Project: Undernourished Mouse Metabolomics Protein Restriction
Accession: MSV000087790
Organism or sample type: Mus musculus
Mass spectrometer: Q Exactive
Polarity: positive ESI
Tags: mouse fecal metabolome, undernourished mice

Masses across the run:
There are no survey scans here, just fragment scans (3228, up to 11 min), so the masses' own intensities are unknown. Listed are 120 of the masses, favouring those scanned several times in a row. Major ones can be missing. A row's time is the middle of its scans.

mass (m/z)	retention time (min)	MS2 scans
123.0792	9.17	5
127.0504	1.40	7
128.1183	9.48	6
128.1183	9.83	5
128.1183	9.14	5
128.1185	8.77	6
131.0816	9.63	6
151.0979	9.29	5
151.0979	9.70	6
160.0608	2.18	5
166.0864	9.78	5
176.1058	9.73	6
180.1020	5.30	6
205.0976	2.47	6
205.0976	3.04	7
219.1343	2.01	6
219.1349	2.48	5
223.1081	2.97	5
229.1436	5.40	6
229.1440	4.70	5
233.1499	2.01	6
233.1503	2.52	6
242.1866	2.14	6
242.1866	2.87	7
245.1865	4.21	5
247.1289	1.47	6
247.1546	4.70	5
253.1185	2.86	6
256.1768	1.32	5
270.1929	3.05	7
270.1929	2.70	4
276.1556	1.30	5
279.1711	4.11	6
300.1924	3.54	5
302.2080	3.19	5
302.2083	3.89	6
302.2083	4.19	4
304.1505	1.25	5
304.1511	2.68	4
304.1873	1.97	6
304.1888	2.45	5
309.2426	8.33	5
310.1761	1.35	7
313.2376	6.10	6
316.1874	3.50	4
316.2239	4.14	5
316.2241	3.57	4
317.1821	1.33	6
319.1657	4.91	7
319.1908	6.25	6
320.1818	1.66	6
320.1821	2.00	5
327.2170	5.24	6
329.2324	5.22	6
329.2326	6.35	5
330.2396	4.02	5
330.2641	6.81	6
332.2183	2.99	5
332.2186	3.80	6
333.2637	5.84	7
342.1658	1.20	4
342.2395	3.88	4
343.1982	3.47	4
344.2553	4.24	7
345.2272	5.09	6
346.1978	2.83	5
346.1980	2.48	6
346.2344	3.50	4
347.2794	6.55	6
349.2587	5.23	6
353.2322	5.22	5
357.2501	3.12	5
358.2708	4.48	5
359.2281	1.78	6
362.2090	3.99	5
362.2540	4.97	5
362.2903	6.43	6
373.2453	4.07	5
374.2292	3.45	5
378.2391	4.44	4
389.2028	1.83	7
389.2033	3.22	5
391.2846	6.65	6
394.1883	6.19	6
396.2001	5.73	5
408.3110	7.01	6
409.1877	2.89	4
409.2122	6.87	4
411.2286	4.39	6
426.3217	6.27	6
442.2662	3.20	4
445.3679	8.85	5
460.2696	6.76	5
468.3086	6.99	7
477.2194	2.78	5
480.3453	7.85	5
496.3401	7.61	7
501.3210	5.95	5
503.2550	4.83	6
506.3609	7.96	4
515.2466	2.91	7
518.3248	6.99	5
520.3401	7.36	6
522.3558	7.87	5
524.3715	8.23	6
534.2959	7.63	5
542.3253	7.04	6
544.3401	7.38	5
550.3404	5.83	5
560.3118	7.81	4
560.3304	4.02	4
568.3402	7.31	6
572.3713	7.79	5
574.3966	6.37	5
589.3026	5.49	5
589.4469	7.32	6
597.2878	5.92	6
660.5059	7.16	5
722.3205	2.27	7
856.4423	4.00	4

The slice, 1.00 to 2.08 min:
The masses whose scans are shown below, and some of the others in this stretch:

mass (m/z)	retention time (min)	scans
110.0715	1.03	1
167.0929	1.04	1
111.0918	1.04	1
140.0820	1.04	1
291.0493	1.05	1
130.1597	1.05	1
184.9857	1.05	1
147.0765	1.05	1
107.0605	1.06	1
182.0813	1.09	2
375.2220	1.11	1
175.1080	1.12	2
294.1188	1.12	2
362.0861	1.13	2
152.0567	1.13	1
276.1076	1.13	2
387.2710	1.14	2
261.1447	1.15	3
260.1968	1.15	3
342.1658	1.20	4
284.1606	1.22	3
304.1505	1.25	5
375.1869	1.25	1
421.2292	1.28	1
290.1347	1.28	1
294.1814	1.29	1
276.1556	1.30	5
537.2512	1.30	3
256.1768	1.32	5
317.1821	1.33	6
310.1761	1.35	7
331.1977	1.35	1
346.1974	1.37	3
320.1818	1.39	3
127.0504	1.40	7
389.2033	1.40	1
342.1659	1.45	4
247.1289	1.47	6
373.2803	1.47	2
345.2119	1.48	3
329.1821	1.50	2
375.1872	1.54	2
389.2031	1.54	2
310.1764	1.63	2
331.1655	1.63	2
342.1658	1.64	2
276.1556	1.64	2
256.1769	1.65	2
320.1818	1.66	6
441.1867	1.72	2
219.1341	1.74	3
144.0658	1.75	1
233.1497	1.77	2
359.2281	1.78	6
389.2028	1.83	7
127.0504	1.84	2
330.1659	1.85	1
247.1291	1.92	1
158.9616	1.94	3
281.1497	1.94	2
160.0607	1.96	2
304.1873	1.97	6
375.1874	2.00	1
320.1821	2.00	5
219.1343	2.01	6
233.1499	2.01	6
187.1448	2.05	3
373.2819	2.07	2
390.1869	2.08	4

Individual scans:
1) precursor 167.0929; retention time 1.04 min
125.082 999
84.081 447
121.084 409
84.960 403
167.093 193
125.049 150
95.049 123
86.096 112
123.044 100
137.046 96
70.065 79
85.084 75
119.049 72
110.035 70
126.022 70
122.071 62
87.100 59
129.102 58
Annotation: Likely formula C7H10N4O ([M+H]+, ion C7H11N4O+). A better scan would help confirm this. Estimated probability 0.77.
Possible structures for C7H10N4O [M+H]+ (probability):
0.07 CC(=O)Nc1nc(C)nc(C)n1 (in silico)
0.06 CC(=O)Nc1nnc(C)c(C)n1 (in silico)
0.87 not listed
Annotated peaks:
m/z 70.065 C4H8N+ loss of C3H3N3O
m/z 84.081 C5H10N+ loss of C2HN3O
m/z 110.035 C4H4N3O+ loss of C3H7N
m/z 122.071 C6H8N3+ loss of CH3NO
m/z 125.082 C5H9N4+ loss of C2H2O
m/z 137.046 C5H5N4O+ loss of C2H6
m/z 167.093 C7H11N4O+ precursor

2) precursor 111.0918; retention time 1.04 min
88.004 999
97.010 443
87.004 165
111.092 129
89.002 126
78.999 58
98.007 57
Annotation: Composition C6H11N2+; not identified further. A better scan would help confirm this. Much of the strong signal is not assigned to this ion.

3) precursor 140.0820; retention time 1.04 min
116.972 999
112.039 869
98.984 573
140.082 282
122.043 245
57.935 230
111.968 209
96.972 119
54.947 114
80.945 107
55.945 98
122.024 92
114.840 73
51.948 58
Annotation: Composition C6H10N3O+; not identified further. A better scan would help confirm this.

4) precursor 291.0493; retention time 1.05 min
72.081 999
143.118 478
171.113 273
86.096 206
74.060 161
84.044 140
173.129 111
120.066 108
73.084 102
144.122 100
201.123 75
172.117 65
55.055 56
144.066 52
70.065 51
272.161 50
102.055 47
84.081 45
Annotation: Fragments with one fitting formula: 144.066 C6H10NO3+, 120.066 C4H10NO3+, 86.096 C5H12N+, 84.044 C4H6NO+, 74.060 C3H8NO+, 72.081 C4H10N+, 70.065 C4H8N+, 55.055 C4H7+. No formula scored well. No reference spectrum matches.

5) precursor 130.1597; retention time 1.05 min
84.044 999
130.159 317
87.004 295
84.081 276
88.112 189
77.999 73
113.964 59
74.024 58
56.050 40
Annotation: Composition C8H20N+; not identified further. Much of the strong signal is not assigned to this ion.

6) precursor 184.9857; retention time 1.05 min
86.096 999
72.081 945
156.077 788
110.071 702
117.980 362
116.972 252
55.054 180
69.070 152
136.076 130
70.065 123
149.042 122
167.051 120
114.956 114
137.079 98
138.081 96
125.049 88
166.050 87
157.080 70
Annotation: Likely siloxane background ion. A better scan would help confirm this. Estimated probability 0.93.

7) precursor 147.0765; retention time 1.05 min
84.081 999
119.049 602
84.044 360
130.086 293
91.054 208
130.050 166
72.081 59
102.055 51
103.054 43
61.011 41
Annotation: Composition C5H11N2O3+; not identified further.

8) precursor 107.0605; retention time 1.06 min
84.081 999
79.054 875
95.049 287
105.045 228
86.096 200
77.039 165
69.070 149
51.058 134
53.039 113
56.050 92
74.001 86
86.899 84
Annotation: Composition C6H7N2+; not identified further. A better scan would help confirm this.

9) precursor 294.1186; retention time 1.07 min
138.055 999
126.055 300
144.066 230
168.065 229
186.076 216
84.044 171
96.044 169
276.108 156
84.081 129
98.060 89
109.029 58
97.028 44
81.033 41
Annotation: N-Acetylmuramic Acid, C11H19NO8, [M+H]+, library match (level 2). SMILES CC(=O)NC1C(O)OC(CO)C(O)C1OC(C)C(=O)O.
Annotated peaks:
m/z 81.033 C5H5O+
m/z 84.044 C4H6NO+
m/z 96.044 C5H6NO+
m/z 97.028 C5H5O2+
m/z 98.060 C5H8NO+
m/z 109.029 C6H5O2+
m/z 126.055 C6H8NO2+
m/z 138.055 C7H8NO2+
m/z 144.066 C6H10NO3+
m/z 168.065 C8H10NO3+
m/z 186.076 C8H12NO4+
m/z 276.108 C11H18NO7+ loss of H2O

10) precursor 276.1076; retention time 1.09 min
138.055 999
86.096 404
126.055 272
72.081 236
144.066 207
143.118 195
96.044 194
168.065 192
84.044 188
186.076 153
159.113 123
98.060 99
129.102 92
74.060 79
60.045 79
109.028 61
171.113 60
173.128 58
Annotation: Elutes with scan 9, and together they fit one molecule, C11H19NO8, as [M+H]+ there and [M+H-H2O]+ here. [M+H-H2O]+ of C11H19NO8; best candidate, uncertain: N-Acetylmuramic Acid, CC(=O)NC1C(O)OC(CO)C(O)C1OC(C)C(=O)O. Estimated probability 0.62. Class: Organooxygen compounds.
Possible structures (probability):
0.69 N-Acetylmuramic Acid, CC(=O)NC1C(O)OC(CO)C(O)C1OC(C)C(=O)O as [M+H-H2O]+
0.18 CC(O)=NC1C2OCC(O2)C(O)C1OC(C)C(=O)O as [M+H]+
0.13 not listed
Annotated peaks:
m/z 60.045 C2H6NO+
m/z 72.081 C4H10N+
m/z 74.060 C3H8NO+
m/z 84.044 C4H6NO+
m/z 86.096 C5H12N+
m/z 96.044 C5H6NO+
m/z 98.060 C5H8NO+
m/z 109.028 C6H5O2+
m/z 126.055 C6H8NO2+
m/z 138.055 C7H8NO2+
m/z 144.066 C6H10NO3+
m/z 168.065 C8H10NO3+
m/z 186.076 C8H12NO4+ loss of C3H6O3

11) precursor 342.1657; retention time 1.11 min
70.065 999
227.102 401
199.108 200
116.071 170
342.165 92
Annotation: [M+H]+ of C15H23N3O6; probably Pro-Glu-Pro, O=C(O)CCC(NC(=O)C1CCCN1)C(=O)N1CCCC1C(=O)O or a near isomer. Estimated probability 0.73.
Annotated peaks:
m/z 70.065 C4H8N+
m/z 116.071 C5H10NO2+
m/z 199.108 C9H15N2O3+
m/z 227.102 C10H15N2O4+
m/z 342.165 C15H24N3O6+ precursor

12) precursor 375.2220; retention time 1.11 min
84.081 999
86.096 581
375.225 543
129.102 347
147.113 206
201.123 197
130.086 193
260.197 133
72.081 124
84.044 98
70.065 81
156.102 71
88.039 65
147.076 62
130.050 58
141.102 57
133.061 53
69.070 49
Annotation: Likely formula C16H30N4O6 ([M+H]+, ion C16H31N4O6+). Estimated probability 0.90. Class: Polypeptides.
Possible structures for C16H30N4O6 [M+H]+ (probability):
0.27 aspartylleucyllysine, CC(C)CC(NC(=O)C(N)CC(=O)O)C(=O)NC(CCCCN)C(=O)O
0.06 aspartylisoleucyllysine, CCC(C)C(NC(=O)C(N)CC(=O)O)C(=O)NC(CCCCN)C(=O)O
0.04 leucylaspartyllysine, CC(C)CC(N)C(=O)NC(CC(=O)O)C(=O)NC(CCCCN)C(=O)O
0.63 not listed
Annotated peaks:
m/z 69.070 C5H9+
m/z 70.065 C4H8N+
m/z 72.081 C4H10N+
m/z 84.044 C4H6NO+
m/z 84.081 C5H10N+
m/z 86.096 C5H12N+
m/z 88.039 C3H6NO2+
m/z 129.102 C6H13N2O+
m/z 130.050 C5H8NO3+
m/z 130.086 C6H12NO2+
m/z 133.061 C4H9N2O3+
m/z 141.102 C7H13N2O+
m/z 147.076 C5H11N2O3+
m/z 147.113 C6H15N2O2+
m/z 156.102 C8H14NO2+
m/z 201.123 C9H17N2O3+
m/z 260.197 C12H26N3O3+
m/z 375.225 C16H31N4O6+ precursor

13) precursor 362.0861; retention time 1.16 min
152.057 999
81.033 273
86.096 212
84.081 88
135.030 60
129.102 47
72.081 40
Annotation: Likely formula C11H16N5O7P ([M+H]+, ion C11H17N5O7P+). Estimated probability 0.97.
Possible structures for C11H16N5O7P [M+H]+ (probability):
0.17 COP(=O)(O)OCC1OC(n2cnc3c(=O)[nH]c(N)nc32)CC1O
0.06 COC1CC(n2cnc3c(=O)[nH]c(N)nc32)OC1COP(=O)(O)O
0.77 not listed
Annotated peaks:
m/z 72.081 C4H10N+
m/z 81.033 C5H5O+
m/z 84.081 C5H10N+
m/z 86.096 C5H12N+
m/z 129.102 C6H13N2O+
m/z 135.030 C5H3N4O+
m/z 152.057 C5H6N5O+

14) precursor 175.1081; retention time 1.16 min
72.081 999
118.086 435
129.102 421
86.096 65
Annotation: Tentatively Gly-Val, CC(C)C(NC(=O)CN)C(=O)O or a related isomer (C7H14N2O3, [M+H]+). Estimated probability 0.56.
Annotated peaks:
m/z 72.081 C4H10N+
m/z 86.096 C5H12N+ loss of C2H3NO3
m/z 118.086 C5H12NO2+ loss of C2H3NO
m/z 129.102 C6H13N2O+ loss of CH2O2

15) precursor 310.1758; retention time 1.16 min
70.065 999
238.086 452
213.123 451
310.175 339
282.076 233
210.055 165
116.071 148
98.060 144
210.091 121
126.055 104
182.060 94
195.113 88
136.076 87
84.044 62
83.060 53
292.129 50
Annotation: [M+H]+ of C15H23N3O4; probably Pro-Pro-Pro, O=C(O)C1CCCN1C(=O)C1CCCN1C(=O)C1CCCN1 or a near isomer. Estimated probability 0.75.
Annotated peaks:
m/z 70.065 C4H8N+
m/z 83.060 C4H7N2+
m/z 84.044 C4H6NO+
m/z 98.060 C5H8NO+
m/z 116.071 C5H10NO2+
m/z 126.055 C6H8NO2+
m/z 136.076 C8H10NO+
m/z 182.060 C12H8NO+
m/z 195.113 C10H15N2O2+
m/z 210.091 C14H12NO+
m/z 213.123 C10H17N2O3+ loss of C5H7NO
m/z 310.175 C15H24N3O4+ precursor

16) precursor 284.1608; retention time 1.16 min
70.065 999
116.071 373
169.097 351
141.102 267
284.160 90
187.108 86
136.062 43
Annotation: [M+H]+ of C13H21N3O4; probably Pro-Ala-Pro, CC(NC(=O)C1CCCN1)C(=O)N1CCCC1C(=O)O or a near isomer. Estimated probability 0.73.
Annotated peaks:
m/z 70.065 C4H8N+
m/z 116.071 C5H10NO2+
m/z 141.102 C7H13N2O+
m/z 169.097 C8H13N2O2+
m/z 187.108 C8H15N2O3+ loss of C5H7NO
m/z 284.160 C13H22N3O4+ precursor

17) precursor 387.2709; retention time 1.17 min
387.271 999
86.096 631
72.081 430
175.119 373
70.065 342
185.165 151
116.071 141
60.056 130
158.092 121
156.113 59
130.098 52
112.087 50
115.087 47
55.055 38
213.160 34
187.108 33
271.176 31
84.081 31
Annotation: Tentatively VIR, CCC(C)C(NC(=O)C(N)C(C)C)C(=O)NC(CCCN=C(N)N)C(=O)O or a related isomer (C17H34N6O4, [M+H]+). Estimated probability 0.52.
Possible structures for C17H34N6O4 [M+H]+ (probability):
0.18 VIR, CCC(C)C(NC(=O)C(N)C(C)C)C(=O)NC(CCCN=C(N)N)C(=O)O
0.10 valylleucylarginine, CC(C)CC(NC(=O)C(N)C(C)C)C(=O)NC(CCCN=C(N)N)C(=O)O
0.72 not listed
Annotated peaks:
m/z 55.055 C4H7+
m/z 70.065 C4H8N+
m/z 72.081 C4H10N+
m/z 84.081 C5H10N+
m/z 86.096 C5H12N+
m/z 112.087 C5H10N3+
m/z 115.087 C5H11N2O+
m/z 116.071 C5H10NO2+
m/z 130.098 C5H12N3O+
m/z 156.113 C7H14N3O+
m/z 158.092 C6H12N3O2+
m/z 175.119 C6H15N4O2+
m/z 185.165 C10H21N2O+
m/z 187.108 C8H15N2O3+
m/z 213.160 C11H21N2O2+
m/z 271.176 C12H23N4O3+
m/z 387.271 C17H35N6O4+ precursor

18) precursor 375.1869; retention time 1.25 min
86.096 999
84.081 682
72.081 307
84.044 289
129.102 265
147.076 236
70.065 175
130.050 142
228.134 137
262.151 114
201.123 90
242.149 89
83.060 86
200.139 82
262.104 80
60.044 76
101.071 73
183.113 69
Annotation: Tentatively Ile-Asp-Gln, CCC(C)C(N)C(=O)NC(CC(=O)O)C(=O)NC(CCC(N)=O)C(=O)O or a related isomer (C15H26N4O7, [M+H]+). Estimated probability 0.50.
Annotated peaks:
m/z 60.044 C2H6NO+
m/z 70.065 C4H8N+
m/z 72.081 C4H10N+
m/z 83.060 C4H7N2+
m/z 84.044 C4H6NO+
m/z 84.081 C5H10N+
m/z 86.096 C5H12N+
m/z 101.071 C4H9N2O+
m/z 129.102 C6H13N2O+
m/z 130.050 C5H8NO3+
m/z 147.076 C5H11N2O3+
m/z 183.113 C9H15N2O2+
m/z 200.139 C9H18N3O2+
m/z 201.123 C9H17N2O3+
m/z 228.134 C10H18N3O3+
m/z 242.149 C11H20N3O3+
m/z 262.104 C9H16N3O6+

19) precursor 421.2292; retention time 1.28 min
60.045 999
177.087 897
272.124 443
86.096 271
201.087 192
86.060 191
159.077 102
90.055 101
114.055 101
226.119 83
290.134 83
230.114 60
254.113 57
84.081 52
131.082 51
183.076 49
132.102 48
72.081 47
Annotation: Fragments with one fitting formula: 159.077 C6H11N2O3+, 131.082 C5H11N2O2+, 114.055 C5H8NO2+, 90.055 C3H8NO2+, 86.096 C5H12N+, 86.060 C4H8NO+, 84.081 C5H10N+, 60.045 C2H6NO+. Candidate ion formulas, none certain: C17H33N4O8+ 0.31. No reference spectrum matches.

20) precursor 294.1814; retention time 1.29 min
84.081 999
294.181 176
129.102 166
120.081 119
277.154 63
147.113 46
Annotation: Tentatively Lysylphenylalanine, NCCCCC(N)C(=O)NC(Cc1ccccc1)C(=O)O or a related isomer (C15H23N3O3, [M+H]+). Estimated probability 0.58.
Annotated peaks:
m/z 84.081 C5H10N+
m/z 120.081 C8H10N+
m/z 129.102 C6H13N2O+
m/z 147.113 C6H15N2O2+
m/z 277.154 C15H21N2O3+ loss of NH3
m/z 294.181 C15H24N3O3+ precursor

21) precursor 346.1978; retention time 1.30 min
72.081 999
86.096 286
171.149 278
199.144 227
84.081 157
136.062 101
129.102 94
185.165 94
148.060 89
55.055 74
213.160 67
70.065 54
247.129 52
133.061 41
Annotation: Tentatively Val-Val-Glu, CC(C)C(N)C(=O)NC(C(=O)NC(CCC(=O)O)C(=O)O)C(C)C or a related isomer (C15H27N3O6, [M+H]+). Estimated probability 0.52.
Possible structures for C15H27N3O6 [M+H]+ (probability):
0.42 Val-Val-Glu, CC(C)C(N)C(=O)NC(C(=O)NC(CCC(=O)O)C(=O)O)C(C)C
0.03 Val-Glu-Val, CC(C)C(N)C(=O)NC(CCC(=O)O)C(=O)NC(C(=O)O)C(C)C
0.55 not listed
Annotated peaks:
m/z 55.055 C4H7+
m/z 70.065 C4H8N+
m/z 72.081 C4H10N+
m/z 84.081 C5H10N+
m/z 86.096 C5H12N+
m/z 129.102 C6H13N2O+
m/z 133.061 C4H9N2O3+
m/z 148.060 C5H10NO4+
m/z 171.149 C9H19N2O+
m/z 185.165 C10H21N2O+
m/z 199.144 C10H19N2O2+
m/z 213.160 C11H21N2O2+
m/z 247.129 C10H19N2O5+ loss of C5H9NO

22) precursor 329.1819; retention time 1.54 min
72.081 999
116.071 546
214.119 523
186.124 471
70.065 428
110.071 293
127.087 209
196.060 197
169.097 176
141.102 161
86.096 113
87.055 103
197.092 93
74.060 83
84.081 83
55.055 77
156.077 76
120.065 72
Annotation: Tentatively Asn-Val-Pro, CC(C)C(NC(=O)C(N)CC(N)=O)C(=O)N1CCCC1C(=O)O or a related isomer (C14H24N4O5, [M+H]+). Estimated probability 0.59.
Annotated peaks:
m/z 55.055 C4H7+
m/z 70.065 C4H8N+
m/z 72.081 C4H10N+
m/z 74.060 C3H8NO+
m/z 84.081 C5H10N+
m/z 86.096 C5H12N+
m/z 87.055 C3H7N2O+
m/z 110.071 C5H8N3+
m/z 116.071 C5H10NO2+
m/z 120.065 C4H10NO3+
m/z 127.087 C6H11N2O+
m/z 141.102 C7H13N2O+
m/z 156.077 C6H10N3O2+
m/z 169.097 C8H13N2O2+
m/z 186.124 C8H16N3O2+
m/z 196.060 C9H10NO4+
m/z 197.092 C9H13N2O3+
m/z 214.119 C9H16N3O3+

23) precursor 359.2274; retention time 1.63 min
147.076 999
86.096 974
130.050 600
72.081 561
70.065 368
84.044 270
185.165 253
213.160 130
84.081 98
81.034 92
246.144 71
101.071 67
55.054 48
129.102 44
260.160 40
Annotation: Tentatively Leu-Val-Gln, CC(C)CC(N)C(=O)NC(C(=O)NC(CCC(N)=O)C(=O)O)C(C)C or a related isomer (C16H30N4O5, [M+H]+). Estimated probability 0.51.
Annotated peaks:
m/z 55.054 C4H7+
m/z 70.065 C4H8N+
m/z 72.081 C4H10N+
m/z 81.034 C5H5O+
m/z 84.044 C4H6NO+
m/z 84.081 C5H10N+
m/z 86.096 C5H12N+
m/z 101.071 C4H9N2O+
m/z 129.102 C6H13N2O+
m/z 130.050 C5H8NO3+
m/z 147.076 C5H11N2O3+
m/z 185.165 C10H21N2O+
m/z 213.160 C11H21N2O2+
m/z 246.144 C10H20N3O4+
m/z 260.160 C11H22N3O4+ loss of C5H9NO

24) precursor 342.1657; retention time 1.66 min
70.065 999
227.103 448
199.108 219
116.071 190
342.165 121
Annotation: [M+H]+ of C15H23N3O6; probably Pro-Glu-Pro, O=C(O)CCC(NC(=O)C1CCCN1)C(=O)N1CCCC1C(=O)O or a near isomer. Estimated probability 0.73.
Annotated peaks:
m/z 70.065 C4H8N+
m/z 116.071 C5H10NO2+
m/z 199.108 C9H15N2O3+
m/z 227.103 C10H15N2O4+
m/z 342.165 C15H24N3O6+ precursor

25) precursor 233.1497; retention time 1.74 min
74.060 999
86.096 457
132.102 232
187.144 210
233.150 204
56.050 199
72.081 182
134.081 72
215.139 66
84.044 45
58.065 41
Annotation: Likely formula C10H20N2O4 ([M+H]+, ion C10H21N2O4+). Estimated probability 0.98.
Annotated peaks:
m/z 56.050 C3H6N+
m/z 58.065 C3H8N+
m/z 72.081 C4H10N+
m/z 74.060 C3H8NO+
m/z 84.044 C4H6NO+
m/z 86.096 C5H12N+
m/z 132.102 C6H14NO2+
m/z 134.081 C5H12NO3+ loss of C5H9NO
m/z 187.144 C9H19N2O2+ loss of CH2O2
m/z 215.139 C10H19N2O3+ loss of H2O
m/z 233.150 C10H21N2O4+ precursor

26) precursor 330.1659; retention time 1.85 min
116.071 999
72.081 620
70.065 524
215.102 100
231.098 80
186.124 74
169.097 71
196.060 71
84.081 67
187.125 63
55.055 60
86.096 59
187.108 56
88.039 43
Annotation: [M+H]+ of C14H23N3O6; probably Val-Asp-Pro, CC(C)C(N)C(=O)NC(CC(=O)O)C(=O)N1CCCC1C(=O)O or a near isomer. Estimated probability 0.77.
Annotated peaks:
m/z 55.055 C4H7+
m/z 70.065 C4H8N+
m/z 72.081 C4H10N+
m/z 84.081 C5H10N+
m/z 86.096 C5H12N+
m/z 88.039 C3H6NO2+
m/z 116.071 C5H10NO2+
m/z 169.097 C8H13N2O2+
m/z 186.124 C8H16N3O2+
m/z 187.108 C8H15N2O3+
m/z 196.060 C9H10NO4+
m/z 215.102 C9H15N2O4+
m/z 231.098 C9H15N2O5+ loss of C5H9NO

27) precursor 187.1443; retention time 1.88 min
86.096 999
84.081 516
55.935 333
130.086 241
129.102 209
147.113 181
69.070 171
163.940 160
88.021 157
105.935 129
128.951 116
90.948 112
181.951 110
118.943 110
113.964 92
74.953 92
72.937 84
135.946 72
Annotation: Likely formula C9H18N2O2 ([M+H]+, ion C9H19N2O2+). A better scan would help confirm this. Estimated probability 0.76.
Annotated peaks:
m/z 69.070 C5H9+
m/z 84.081 C5H10N+
m/z 86.096 C5H12N+
m/z 129.102 C6H13N2O+ loss of C3H6O
m/z 130.086 C6H12NO2+ loss of C3H7N
m/z 147.113 C6H15N2O2+ loss of C3H4

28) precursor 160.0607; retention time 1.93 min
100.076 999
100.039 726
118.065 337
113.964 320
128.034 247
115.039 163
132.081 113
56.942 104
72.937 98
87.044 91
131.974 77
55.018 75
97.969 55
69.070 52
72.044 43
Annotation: Likely formula C6H9NO4 ([M+H]+, ion C6H10NO4+). Estimated probability 0.85.
Possible structures for C6H9NO4 [M+H]+ (probability):
0.15 COC(=O)CCC(=O)C(N)=O (in silico)
0.85 not listed
Annotated peaks:
m/z 55.018 C3H3O+
m/z 69.070 C5H9+ loss of CHNO4
m/z 72.044 C3H6NO+ loss of C3H4O3
m/z 87.044 C4H7O2+ loss of C2H3NO2
m/z 100.039 C4H6NO2+ loss of C2H4O2
m/z 115.039 C5H7O3+ loss of CH3NO
m/z 128.034 C5H6NO3+ loss of CH4O

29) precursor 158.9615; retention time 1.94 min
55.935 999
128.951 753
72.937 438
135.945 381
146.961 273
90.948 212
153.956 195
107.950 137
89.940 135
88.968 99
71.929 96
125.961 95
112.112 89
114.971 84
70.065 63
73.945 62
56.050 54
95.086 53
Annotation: Likely salt cluster ion. Estimated probability 0.80.

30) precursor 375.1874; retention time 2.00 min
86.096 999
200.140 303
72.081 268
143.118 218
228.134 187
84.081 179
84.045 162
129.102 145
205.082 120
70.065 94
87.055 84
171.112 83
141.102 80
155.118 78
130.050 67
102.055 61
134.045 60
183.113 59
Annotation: Tentatively Leu-Asn-Glu, CC(C)CC(N)C(=O)NC(CC(N)=O)C(=O)NC(CCC(=O)O)C(=O)O or a related isomer (C15H26N4O7, [M+H]+). Estimated probability 0.51.
Annotated peaks:
m/z 70.065 C4H8N+
m/z 72.081 C4H10N+
m/z 84.045 C4H6NO+
m/z 84.081 C5H10N+
m/z 86.096 C5H12N+
m/z 87.055 C3H7N2O+
m/z 102.055 C4H8NO2+
m/z 129.102 C6H13N2O+
m/z 130.050 C5H8NO3+
m/z 134.045 C4H8NO4+
m/z 141.102 C7H13N2O+
m/z 143.118 C7H15N2O+
m/z 155.118 C8H15N2O+
m/z 171.112 C8H15N2O2+
m/z 183.113 C9H15N2O2+
m/z 200.140 C9H18N3O2+
m/z 205.082 C7H13N2O5+
m/z 228.134 C10H18N3O3+

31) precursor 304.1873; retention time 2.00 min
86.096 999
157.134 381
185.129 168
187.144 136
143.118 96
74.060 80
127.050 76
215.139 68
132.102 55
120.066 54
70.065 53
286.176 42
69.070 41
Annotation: Likely formula C13H25N3O5 ([M+H]+, ion C13H26N3O5+). Estimated probability 0.99.
Possible structures for C13H25N3O5 [M+H]+ (probability):
0.23 Ile-Ala-Thr, CCC(C)C(N)C(=O)NC(C)C(=O)NC(C(=O)O)C(C)O
0.04 Ile-Thr-Ala, CCC(C)C(N)C(=O)NC(C(=O)NC(C)C(=O)O)C(C)O
0.73 not listed
Annotated peaks:
m/z 69.070 C5H9+
m/z 70.065 C4H8N+
m/z 74.060 C3H8NO+
m/z 86.096 C5H12N+
m/z 120.066 C4H10NO3+
m/z 127.050 C5H7N2O2+
m/z 132.102 C6H14NO2+
m/z 143.118 C7H15N2O+
m/z 157.134 C8H17N2O+
m/z 185.129 C9H17N2O2+
m/z 187.144 C9H19N2O2+
m/z 215.139 C10H19N2O3+ loss of C3H7NO2
m/z 286.176 C13H24N3O4+ loss of H2O

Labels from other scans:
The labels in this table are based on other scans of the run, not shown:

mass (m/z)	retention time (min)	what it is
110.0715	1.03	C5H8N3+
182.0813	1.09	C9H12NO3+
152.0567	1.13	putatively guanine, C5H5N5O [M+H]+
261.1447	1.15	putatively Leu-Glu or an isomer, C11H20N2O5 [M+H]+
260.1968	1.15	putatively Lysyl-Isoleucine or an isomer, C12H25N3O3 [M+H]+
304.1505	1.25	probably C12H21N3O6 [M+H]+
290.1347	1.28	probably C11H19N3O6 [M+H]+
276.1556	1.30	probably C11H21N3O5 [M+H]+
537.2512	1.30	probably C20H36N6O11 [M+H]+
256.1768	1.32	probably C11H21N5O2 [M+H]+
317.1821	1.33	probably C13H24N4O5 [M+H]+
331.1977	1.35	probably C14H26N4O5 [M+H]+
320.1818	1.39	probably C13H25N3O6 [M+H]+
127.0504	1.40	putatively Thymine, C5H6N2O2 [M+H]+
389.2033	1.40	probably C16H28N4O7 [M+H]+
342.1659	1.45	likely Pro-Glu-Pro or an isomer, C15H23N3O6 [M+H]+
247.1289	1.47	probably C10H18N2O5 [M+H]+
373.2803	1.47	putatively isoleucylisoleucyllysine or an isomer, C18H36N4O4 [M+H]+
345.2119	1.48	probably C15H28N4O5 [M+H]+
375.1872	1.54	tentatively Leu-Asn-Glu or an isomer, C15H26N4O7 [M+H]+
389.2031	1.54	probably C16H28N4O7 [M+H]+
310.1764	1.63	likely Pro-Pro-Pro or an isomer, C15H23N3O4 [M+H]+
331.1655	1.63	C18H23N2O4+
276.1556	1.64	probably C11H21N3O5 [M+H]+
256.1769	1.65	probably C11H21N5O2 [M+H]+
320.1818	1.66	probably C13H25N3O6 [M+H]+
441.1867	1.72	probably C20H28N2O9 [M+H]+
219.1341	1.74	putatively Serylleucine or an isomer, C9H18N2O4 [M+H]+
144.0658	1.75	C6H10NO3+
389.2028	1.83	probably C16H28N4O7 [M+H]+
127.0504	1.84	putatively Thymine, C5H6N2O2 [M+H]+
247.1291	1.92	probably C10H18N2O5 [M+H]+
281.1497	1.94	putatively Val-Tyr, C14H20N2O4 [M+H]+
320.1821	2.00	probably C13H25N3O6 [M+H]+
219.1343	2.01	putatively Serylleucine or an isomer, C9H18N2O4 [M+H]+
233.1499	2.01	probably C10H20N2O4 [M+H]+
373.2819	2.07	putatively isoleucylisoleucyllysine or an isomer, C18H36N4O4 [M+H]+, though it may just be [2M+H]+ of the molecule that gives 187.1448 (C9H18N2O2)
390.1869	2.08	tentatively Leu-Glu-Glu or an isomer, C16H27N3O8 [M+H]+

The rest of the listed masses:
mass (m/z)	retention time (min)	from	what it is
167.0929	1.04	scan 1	probably C7H10N4O [M+H]+
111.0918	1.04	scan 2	probably C6H11N2+ (the spectrum may be mixed)
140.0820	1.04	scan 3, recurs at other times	probably C6H10N3O+ (perhaps background, or a peak's tail)
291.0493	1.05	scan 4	unlabelled
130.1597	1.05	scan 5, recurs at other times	probably C8H20N+ (the spectrum may be mixed) (perhaps background, or a peak's tail)
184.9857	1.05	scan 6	probably a siloxane background ion
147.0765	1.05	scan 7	probably C5H11N2O3+
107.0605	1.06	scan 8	probably C6H7N2+
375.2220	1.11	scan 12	probably C16H30N4O6 [M+H]+
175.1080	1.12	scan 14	tentatively Gly-Val or an isomer, C7H14N2O3 [M+H]+
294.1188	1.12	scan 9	putatively N-Acetylmuramic Acid, C11H19NO8 [M+H]+
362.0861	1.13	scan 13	probably C11H16N5O7P [M+H]+
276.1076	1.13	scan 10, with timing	probably [M+H-H2O]+ of the molecule that gives 294.1188 (putatively N-Acetylmuramic Acid)
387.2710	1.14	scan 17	tentatively VIR or an isomer, C17H34N6O4 [M+H]+
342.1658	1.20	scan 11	likely Pro-Glu-Pro or an isomer, C15H23N3O6 [M+H]+
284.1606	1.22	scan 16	likely Pro-Ala-Pro or an isomer, C13H21N3O4 [M+H]+
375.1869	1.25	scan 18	tentatively Ile-Asp-Gln or an isomer, C15H26N4O7 [M+H]+
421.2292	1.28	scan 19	unlabelled
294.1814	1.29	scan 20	tentatively Lysylphenylalanine or an isomer, C15H23N3O3 [M+H]+
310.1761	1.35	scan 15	likely Pro-Pro-Pro or an isomer, C15H23N3O4 [M+H]+
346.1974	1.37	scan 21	tentatively Val-Val-Glu or an isomer, C15H27N3O6 [M+H]+
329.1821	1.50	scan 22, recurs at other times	tentatively Asn-Val-Pro or an isomer, C14H24N4O5 [M+H]+ (perhaps background, or a peak's tail)
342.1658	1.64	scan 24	likely Pro-Glu-Pro or an isomer, C15H23N3O6 [M+H]+
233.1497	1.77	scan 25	probably C10H20N2O4 [M+H]+
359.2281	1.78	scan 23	tentatively Leu-Val-Gln or an isomer, C16H30N4O5 [M+H]+
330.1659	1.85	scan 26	likely Val-Asp-Pro or an isomer, C14H23N3O6 [M+H]+
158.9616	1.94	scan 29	probably a salt cluster ion
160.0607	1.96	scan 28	probably C6H9NO4 [M+H]+
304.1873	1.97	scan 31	probably C13H25N3O5 [M+H]+
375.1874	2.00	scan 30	tentatively Leu-Asn-Glu or an isomer, C15H26N4O7 [M+H]+
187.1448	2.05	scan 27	probably C9H18N2O2 [M+H]+

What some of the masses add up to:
- At 1.12 min, 2 masses probably come from one molecule, putatively N-Acetylmuramic Acid (C11H19NO8): 294.1188 [M+H]+ and 276.1076 [M+H-H2O]+.